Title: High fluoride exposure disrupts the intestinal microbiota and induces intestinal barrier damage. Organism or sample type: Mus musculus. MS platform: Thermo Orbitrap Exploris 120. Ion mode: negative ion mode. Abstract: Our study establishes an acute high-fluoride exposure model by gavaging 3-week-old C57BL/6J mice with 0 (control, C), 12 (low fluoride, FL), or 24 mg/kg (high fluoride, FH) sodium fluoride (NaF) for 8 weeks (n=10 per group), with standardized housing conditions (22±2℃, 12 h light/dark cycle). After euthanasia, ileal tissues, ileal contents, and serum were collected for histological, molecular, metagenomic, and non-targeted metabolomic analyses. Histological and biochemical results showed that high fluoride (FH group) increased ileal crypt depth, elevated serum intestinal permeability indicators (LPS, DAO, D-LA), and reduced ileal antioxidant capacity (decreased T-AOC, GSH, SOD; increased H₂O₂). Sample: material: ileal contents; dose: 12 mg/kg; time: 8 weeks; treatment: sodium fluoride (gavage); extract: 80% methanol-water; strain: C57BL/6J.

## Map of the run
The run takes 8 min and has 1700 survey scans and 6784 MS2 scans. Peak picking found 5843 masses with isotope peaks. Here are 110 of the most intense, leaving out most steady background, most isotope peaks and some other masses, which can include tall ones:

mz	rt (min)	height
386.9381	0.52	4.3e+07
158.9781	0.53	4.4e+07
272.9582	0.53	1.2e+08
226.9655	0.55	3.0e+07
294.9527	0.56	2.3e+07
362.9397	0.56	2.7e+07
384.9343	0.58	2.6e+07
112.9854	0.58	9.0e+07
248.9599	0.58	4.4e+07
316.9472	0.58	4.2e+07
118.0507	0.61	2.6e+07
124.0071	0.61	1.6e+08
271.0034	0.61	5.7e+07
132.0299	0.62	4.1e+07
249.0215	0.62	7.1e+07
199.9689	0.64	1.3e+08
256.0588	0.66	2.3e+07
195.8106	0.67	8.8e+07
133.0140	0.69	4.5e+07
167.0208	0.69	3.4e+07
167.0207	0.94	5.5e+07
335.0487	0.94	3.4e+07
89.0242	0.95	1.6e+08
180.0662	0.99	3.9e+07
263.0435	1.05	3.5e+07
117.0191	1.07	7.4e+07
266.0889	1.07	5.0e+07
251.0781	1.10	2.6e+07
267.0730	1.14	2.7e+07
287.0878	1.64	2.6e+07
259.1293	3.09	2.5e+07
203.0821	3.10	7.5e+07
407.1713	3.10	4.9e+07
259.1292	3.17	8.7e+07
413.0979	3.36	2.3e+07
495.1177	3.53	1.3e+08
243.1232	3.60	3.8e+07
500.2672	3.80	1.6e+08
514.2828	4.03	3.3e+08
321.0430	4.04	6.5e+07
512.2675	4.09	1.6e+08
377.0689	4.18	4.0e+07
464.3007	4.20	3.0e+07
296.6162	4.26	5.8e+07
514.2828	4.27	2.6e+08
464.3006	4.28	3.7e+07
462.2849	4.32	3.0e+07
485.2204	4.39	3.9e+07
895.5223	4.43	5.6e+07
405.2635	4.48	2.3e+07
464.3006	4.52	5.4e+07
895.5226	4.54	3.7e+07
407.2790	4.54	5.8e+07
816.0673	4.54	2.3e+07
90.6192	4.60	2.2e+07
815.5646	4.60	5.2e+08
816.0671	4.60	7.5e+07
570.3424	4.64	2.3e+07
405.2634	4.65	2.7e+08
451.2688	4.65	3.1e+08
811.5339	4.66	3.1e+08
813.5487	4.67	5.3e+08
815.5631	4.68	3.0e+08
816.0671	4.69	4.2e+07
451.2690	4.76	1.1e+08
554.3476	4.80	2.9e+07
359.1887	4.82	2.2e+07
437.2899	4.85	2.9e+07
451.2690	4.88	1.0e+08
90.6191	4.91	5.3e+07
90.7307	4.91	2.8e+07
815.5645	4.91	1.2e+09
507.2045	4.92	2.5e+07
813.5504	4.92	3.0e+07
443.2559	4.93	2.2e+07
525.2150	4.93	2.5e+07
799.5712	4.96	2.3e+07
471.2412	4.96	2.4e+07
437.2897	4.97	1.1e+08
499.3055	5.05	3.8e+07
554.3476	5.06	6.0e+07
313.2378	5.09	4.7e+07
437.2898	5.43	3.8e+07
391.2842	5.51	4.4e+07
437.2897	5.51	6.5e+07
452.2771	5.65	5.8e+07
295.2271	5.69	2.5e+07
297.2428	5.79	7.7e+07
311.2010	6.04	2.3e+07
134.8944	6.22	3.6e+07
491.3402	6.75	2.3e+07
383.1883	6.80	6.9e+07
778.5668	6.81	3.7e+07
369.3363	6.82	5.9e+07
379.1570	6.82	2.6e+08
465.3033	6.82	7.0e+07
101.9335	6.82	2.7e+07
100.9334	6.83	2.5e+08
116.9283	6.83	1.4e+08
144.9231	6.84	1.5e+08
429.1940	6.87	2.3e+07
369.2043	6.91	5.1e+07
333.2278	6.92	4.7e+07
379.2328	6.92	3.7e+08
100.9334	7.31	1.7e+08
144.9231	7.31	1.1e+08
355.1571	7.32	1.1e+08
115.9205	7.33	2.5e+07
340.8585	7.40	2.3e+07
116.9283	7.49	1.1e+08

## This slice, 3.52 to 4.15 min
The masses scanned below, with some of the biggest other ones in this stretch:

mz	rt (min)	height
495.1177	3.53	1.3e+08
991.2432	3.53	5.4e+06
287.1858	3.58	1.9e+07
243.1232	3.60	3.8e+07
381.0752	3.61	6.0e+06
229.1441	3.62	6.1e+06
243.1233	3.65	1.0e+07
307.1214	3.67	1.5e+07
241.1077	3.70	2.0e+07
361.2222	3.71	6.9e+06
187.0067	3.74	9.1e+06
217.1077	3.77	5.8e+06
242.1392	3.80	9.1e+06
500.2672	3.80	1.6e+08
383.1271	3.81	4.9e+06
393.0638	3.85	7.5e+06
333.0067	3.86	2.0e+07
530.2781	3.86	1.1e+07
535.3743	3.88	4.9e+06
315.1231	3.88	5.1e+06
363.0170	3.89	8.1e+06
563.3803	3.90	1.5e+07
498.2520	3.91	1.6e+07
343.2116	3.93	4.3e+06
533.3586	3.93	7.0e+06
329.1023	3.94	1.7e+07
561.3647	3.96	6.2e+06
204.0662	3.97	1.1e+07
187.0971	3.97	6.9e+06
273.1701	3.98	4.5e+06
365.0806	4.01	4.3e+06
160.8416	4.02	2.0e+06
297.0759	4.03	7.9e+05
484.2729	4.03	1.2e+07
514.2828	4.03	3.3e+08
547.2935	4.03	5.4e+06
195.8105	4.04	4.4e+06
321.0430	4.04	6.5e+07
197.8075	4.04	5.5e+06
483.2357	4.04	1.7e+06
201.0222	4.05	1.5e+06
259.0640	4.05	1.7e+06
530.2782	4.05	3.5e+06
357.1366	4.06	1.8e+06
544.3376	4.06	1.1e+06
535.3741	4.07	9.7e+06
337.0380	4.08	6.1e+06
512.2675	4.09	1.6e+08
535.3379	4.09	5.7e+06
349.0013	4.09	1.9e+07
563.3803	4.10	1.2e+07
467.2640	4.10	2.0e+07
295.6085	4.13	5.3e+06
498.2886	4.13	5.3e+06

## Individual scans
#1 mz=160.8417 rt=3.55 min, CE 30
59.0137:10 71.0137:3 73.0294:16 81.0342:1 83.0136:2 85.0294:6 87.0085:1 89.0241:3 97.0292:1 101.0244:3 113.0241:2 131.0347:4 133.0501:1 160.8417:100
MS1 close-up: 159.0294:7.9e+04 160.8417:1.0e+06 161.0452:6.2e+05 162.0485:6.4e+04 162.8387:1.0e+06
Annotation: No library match. Formula: undetermined.

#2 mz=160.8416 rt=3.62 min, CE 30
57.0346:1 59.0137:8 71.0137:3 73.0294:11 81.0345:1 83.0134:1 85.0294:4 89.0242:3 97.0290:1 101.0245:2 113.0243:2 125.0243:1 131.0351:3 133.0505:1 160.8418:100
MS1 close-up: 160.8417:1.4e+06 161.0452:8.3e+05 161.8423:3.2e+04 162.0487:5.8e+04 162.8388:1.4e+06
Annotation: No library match. Formula: undetermined.

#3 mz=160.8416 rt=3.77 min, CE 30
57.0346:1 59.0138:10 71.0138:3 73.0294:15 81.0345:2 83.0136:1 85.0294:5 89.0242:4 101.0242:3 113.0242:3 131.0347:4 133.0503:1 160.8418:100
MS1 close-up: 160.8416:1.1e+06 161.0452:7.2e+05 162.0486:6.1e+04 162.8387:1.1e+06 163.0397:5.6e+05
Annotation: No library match. Formula: undetermined.

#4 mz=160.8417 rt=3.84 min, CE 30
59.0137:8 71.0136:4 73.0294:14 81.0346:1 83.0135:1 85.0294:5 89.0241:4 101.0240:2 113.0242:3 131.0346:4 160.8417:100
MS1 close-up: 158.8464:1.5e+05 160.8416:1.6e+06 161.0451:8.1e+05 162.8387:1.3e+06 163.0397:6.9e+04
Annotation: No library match. Formula: undetermined.

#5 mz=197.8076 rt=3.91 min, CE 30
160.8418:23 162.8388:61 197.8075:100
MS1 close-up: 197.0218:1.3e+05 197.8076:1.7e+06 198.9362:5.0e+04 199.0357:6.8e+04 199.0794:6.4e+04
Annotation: Likely inorganic or metal-containing ion. A better scan would help confirm this. Estimated probability 0.78.

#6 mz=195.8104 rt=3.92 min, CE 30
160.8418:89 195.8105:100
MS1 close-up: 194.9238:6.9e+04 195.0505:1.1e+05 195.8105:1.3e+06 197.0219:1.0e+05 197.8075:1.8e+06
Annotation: Likely inorganic or metal-containing ion. Estimated probability 0.80.

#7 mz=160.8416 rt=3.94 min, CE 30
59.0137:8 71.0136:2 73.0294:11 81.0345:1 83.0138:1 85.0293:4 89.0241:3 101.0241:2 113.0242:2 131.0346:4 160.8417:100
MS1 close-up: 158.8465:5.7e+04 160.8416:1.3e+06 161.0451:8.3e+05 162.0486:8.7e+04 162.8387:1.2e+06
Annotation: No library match. Formula: undetermined.

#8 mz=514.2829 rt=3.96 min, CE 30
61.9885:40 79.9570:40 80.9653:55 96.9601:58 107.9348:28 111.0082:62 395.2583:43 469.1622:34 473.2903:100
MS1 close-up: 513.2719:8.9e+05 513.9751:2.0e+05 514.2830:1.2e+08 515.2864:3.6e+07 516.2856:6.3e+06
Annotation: Ion formula probably C26H44NO7S-. A better scan would help confirm this. Estimated probability 0.78.
Annotated peaks:
111.0082: C5H3O3-
96.9601: HO4S-
80.9653: HO3S-

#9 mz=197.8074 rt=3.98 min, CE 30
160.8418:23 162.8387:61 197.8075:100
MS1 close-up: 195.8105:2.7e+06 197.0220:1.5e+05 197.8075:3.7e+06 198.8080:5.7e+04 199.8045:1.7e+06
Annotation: Likely inorganic or metal-containing ion. A better scan would help confirm this. Estimated probability 0.78.

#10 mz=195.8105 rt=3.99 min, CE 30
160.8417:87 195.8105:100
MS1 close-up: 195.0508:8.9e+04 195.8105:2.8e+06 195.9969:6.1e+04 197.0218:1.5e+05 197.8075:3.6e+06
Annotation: Likely inorganic or metal-containing ion. Estimated probability 0.80.

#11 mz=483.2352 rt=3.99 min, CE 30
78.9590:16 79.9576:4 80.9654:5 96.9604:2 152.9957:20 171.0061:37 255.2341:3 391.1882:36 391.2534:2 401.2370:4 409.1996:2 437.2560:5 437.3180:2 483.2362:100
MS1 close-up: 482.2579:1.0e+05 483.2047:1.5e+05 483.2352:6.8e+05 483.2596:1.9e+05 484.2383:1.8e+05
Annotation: Ion C21H40O10P-, likely [M-H]- of C21H41O10P; structure open. Estimated probability 0.78. Likely class: Glycerophospholipids.
Annotated peaks:
483.2362: C21H40O10P- precursor
409.1996: C18H34O8P- (C3H6O2 lost)
391.1882: C18H32O7P- (C3H8O3 lost)
171.0061: C3H8O6P-
152.9957: C3H6O5P-
78.9590: O3P-

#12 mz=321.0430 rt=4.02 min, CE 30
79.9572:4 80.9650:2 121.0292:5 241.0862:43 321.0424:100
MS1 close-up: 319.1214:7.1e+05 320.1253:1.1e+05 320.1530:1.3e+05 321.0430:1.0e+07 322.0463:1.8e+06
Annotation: The ion is C15H13O6S-. Estimated probability 1.00.
Annotated peaks:
321.0424: C15H13O6S- precursor
241.0862: C15H13O3- (SO3 lost)
121.0292: C7H5O2-
80.9650: HO3S-

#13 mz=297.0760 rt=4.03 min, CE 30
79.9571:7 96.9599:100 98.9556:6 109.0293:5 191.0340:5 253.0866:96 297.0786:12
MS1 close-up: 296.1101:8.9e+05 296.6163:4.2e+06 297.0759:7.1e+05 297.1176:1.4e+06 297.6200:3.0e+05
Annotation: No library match. Formula candidates: C9H17N2O7S-, score 0.17. Losses from the precursor: CO2 to 253.0866. The spectrum may be mixed.

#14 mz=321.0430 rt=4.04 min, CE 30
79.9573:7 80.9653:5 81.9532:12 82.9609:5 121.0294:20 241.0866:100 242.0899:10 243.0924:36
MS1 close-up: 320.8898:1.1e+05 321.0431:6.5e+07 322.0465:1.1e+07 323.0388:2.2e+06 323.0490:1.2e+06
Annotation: Ion C15H13O6S-, likely [M-H]- of C15H14O6S; structure open. Estimated probability 0.99.
Annotated peaks:
241.0866: C15H13O3- (SO3 lost)
121.0294: C7H5O2-
80.9653: HO3S-
Candidates for C15H14O6S [M-H]-, with the chance of each:
O=S(=O)(O)Oc1ccc(C2COc3cc(O)ccc3C2)cc1 0.42
O=S(=O)(O)Oc1ccc2c(c1)OCC(c1ccc(O)cc1)C2 (in silico) 0.04
none of these 0.54

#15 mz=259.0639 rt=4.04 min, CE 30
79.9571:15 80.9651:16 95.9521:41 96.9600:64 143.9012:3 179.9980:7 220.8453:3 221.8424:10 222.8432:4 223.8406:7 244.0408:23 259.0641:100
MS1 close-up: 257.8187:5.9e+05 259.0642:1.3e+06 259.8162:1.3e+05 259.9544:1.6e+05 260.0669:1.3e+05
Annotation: Ion C11H15O5S-, likely [M-H]- of C11H16O5S; structure open. Estimated probability 1.00.
Annotated peaks:
259.0641: C11H15O5S- precursor
244.0408: C10H12O5S-•
96.9600: HO4S-
80.9651: HO3S-

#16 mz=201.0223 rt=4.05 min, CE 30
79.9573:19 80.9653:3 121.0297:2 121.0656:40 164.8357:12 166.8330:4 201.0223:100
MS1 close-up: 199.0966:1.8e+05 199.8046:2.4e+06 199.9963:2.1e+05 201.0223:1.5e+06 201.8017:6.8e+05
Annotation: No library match. Formula: undetermined. Losses from the precursor: SO3 to 121.0656.

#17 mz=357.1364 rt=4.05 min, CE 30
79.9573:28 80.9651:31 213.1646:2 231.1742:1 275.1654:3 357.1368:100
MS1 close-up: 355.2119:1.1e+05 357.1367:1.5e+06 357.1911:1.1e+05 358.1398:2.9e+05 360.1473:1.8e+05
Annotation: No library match. Formula candidates: C17H25O6S-, score 0.44.

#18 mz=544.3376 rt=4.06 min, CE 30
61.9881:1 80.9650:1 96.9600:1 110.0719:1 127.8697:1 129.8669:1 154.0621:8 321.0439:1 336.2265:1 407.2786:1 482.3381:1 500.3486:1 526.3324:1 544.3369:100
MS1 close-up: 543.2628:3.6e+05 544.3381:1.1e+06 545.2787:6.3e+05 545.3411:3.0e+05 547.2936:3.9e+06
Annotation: Formula C30H47N3O6, ion [M-H]-. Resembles His-CA (CC(CCC(=O)NC(Cc1c[nH]cn1)C(=O)O)C1CCC2C3C(O)CC4CC(O)CCC4(C)C3CC(O)C12C) but not peak for peak; possibly an isomer. The spectrum does not separate it from His-bMCA (CC(CCC(=O)NC(Cc1c[nH]cn1)C(=O)O)C1CCC2C3C(O)C(O)C4CC(O)CCC4(C)C3CCC12C).
Annotated peaks:
544.3369: C30H46N3O6- precursor
500.3486: C29H46N3O4- (CO2 lost)
482.3381: C29H44N3O3- (CH2O3 lost)
407.2786: C24H39O5-
154.0621: C6H8N3O2-
110.0719: C5H8N3-

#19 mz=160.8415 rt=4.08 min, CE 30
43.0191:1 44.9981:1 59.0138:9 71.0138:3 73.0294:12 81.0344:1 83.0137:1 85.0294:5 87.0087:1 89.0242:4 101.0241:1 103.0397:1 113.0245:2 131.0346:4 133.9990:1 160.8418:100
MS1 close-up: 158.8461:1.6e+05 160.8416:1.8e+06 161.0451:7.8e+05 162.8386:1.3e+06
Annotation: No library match. Formula: undetermined.

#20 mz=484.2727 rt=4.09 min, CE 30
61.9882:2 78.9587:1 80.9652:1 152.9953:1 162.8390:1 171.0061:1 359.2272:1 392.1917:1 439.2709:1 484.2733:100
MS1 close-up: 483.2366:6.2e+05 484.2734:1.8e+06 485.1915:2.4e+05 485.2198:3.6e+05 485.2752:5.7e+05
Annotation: Ion formula probably C25H42NO6S-. This ion alone may not settle the call.

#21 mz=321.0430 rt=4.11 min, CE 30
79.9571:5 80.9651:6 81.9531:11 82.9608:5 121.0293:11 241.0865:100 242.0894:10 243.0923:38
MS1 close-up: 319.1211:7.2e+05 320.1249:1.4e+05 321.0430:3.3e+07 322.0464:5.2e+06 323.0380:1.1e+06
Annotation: Ion C15H13O6S-, likely [M-H]- of C15H14O6S; structure open. Estimated probability 0.99.
Annotated peaks:
241.0865: C15H13O3- (SO3 lost)
121.0293: C7H5O2-
80.9651: HO3S-
Candidates for C15H14O6S [M-H]-, with the chance of each:
O=S(=O)(O)Oc1ccc(C2COc3cc(O)ccc3C2)cc1 0.42
O=S(=O)(O)Oc1ccc2c(c1)OCC(c1ccc(O)cc1)C2 (in silico) 0.04
none of these 0.54

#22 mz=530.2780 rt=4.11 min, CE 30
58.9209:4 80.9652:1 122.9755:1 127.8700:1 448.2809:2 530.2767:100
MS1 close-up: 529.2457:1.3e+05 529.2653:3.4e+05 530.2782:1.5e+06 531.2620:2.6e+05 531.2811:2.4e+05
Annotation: Ion formula probably C26H44NO8S-. A better scan would help confirm this.

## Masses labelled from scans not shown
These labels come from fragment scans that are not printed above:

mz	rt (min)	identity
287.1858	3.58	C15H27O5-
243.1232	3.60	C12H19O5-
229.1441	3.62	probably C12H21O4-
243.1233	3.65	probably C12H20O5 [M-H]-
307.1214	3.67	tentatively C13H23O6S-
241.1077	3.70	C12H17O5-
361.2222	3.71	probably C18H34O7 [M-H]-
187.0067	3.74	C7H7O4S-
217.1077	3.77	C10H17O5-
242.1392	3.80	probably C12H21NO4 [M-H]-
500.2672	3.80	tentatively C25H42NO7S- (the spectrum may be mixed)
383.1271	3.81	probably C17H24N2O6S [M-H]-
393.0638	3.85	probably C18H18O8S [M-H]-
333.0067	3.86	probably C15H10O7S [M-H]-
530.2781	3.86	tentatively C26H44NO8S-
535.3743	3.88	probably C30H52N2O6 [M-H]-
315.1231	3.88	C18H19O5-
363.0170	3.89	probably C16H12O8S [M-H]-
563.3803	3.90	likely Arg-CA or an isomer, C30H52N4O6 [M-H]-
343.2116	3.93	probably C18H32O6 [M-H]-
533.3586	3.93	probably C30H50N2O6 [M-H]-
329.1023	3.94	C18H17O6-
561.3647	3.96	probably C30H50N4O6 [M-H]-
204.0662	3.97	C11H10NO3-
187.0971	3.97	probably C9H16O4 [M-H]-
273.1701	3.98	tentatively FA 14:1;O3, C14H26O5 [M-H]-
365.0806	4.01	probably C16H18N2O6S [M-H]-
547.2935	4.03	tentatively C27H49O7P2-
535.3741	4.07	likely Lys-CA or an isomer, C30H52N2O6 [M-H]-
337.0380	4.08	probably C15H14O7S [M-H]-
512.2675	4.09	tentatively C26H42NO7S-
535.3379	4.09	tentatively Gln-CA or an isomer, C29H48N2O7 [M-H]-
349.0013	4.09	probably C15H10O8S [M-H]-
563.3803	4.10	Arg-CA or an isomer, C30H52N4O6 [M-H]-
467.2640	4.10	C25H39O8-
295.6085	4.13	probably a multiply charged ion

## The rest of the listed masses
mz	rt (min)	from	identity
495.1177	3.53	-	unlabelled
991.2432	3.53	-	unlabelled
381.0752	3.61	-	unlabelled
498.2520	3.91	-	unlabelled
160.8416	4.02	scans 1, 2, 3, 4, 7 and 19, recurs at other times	unlabelled (perhaps background, or a peak's tail)
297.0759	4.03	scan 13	unlabelled
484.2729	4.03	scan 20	tentatively C25H42NO6S-
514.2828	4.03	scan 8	tentatively C26H44NO7S-
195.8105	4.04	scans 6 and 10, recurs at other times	probably an inorganic or metal-containing ion (perhaps background, or a peak's tail)
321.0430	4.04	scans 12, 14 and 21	probably C15H14O6S [M-H]-
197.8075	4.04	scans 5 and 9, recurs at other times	probably an inorganic or metal-containing ion (perhaps background, or a peak's tail)
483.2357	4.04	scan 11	probably C21H41O10P [M-H]-
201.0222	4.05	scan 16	unlabelled
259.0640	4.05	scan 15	probably C11H16O5S [M-H]-
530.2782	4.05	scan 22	tentatively C26H44NO8S-
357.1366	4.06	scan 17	unlabelled
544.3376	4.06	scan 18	tentatively His-CA or an isomer, C30H47N3O6 [M-H]-
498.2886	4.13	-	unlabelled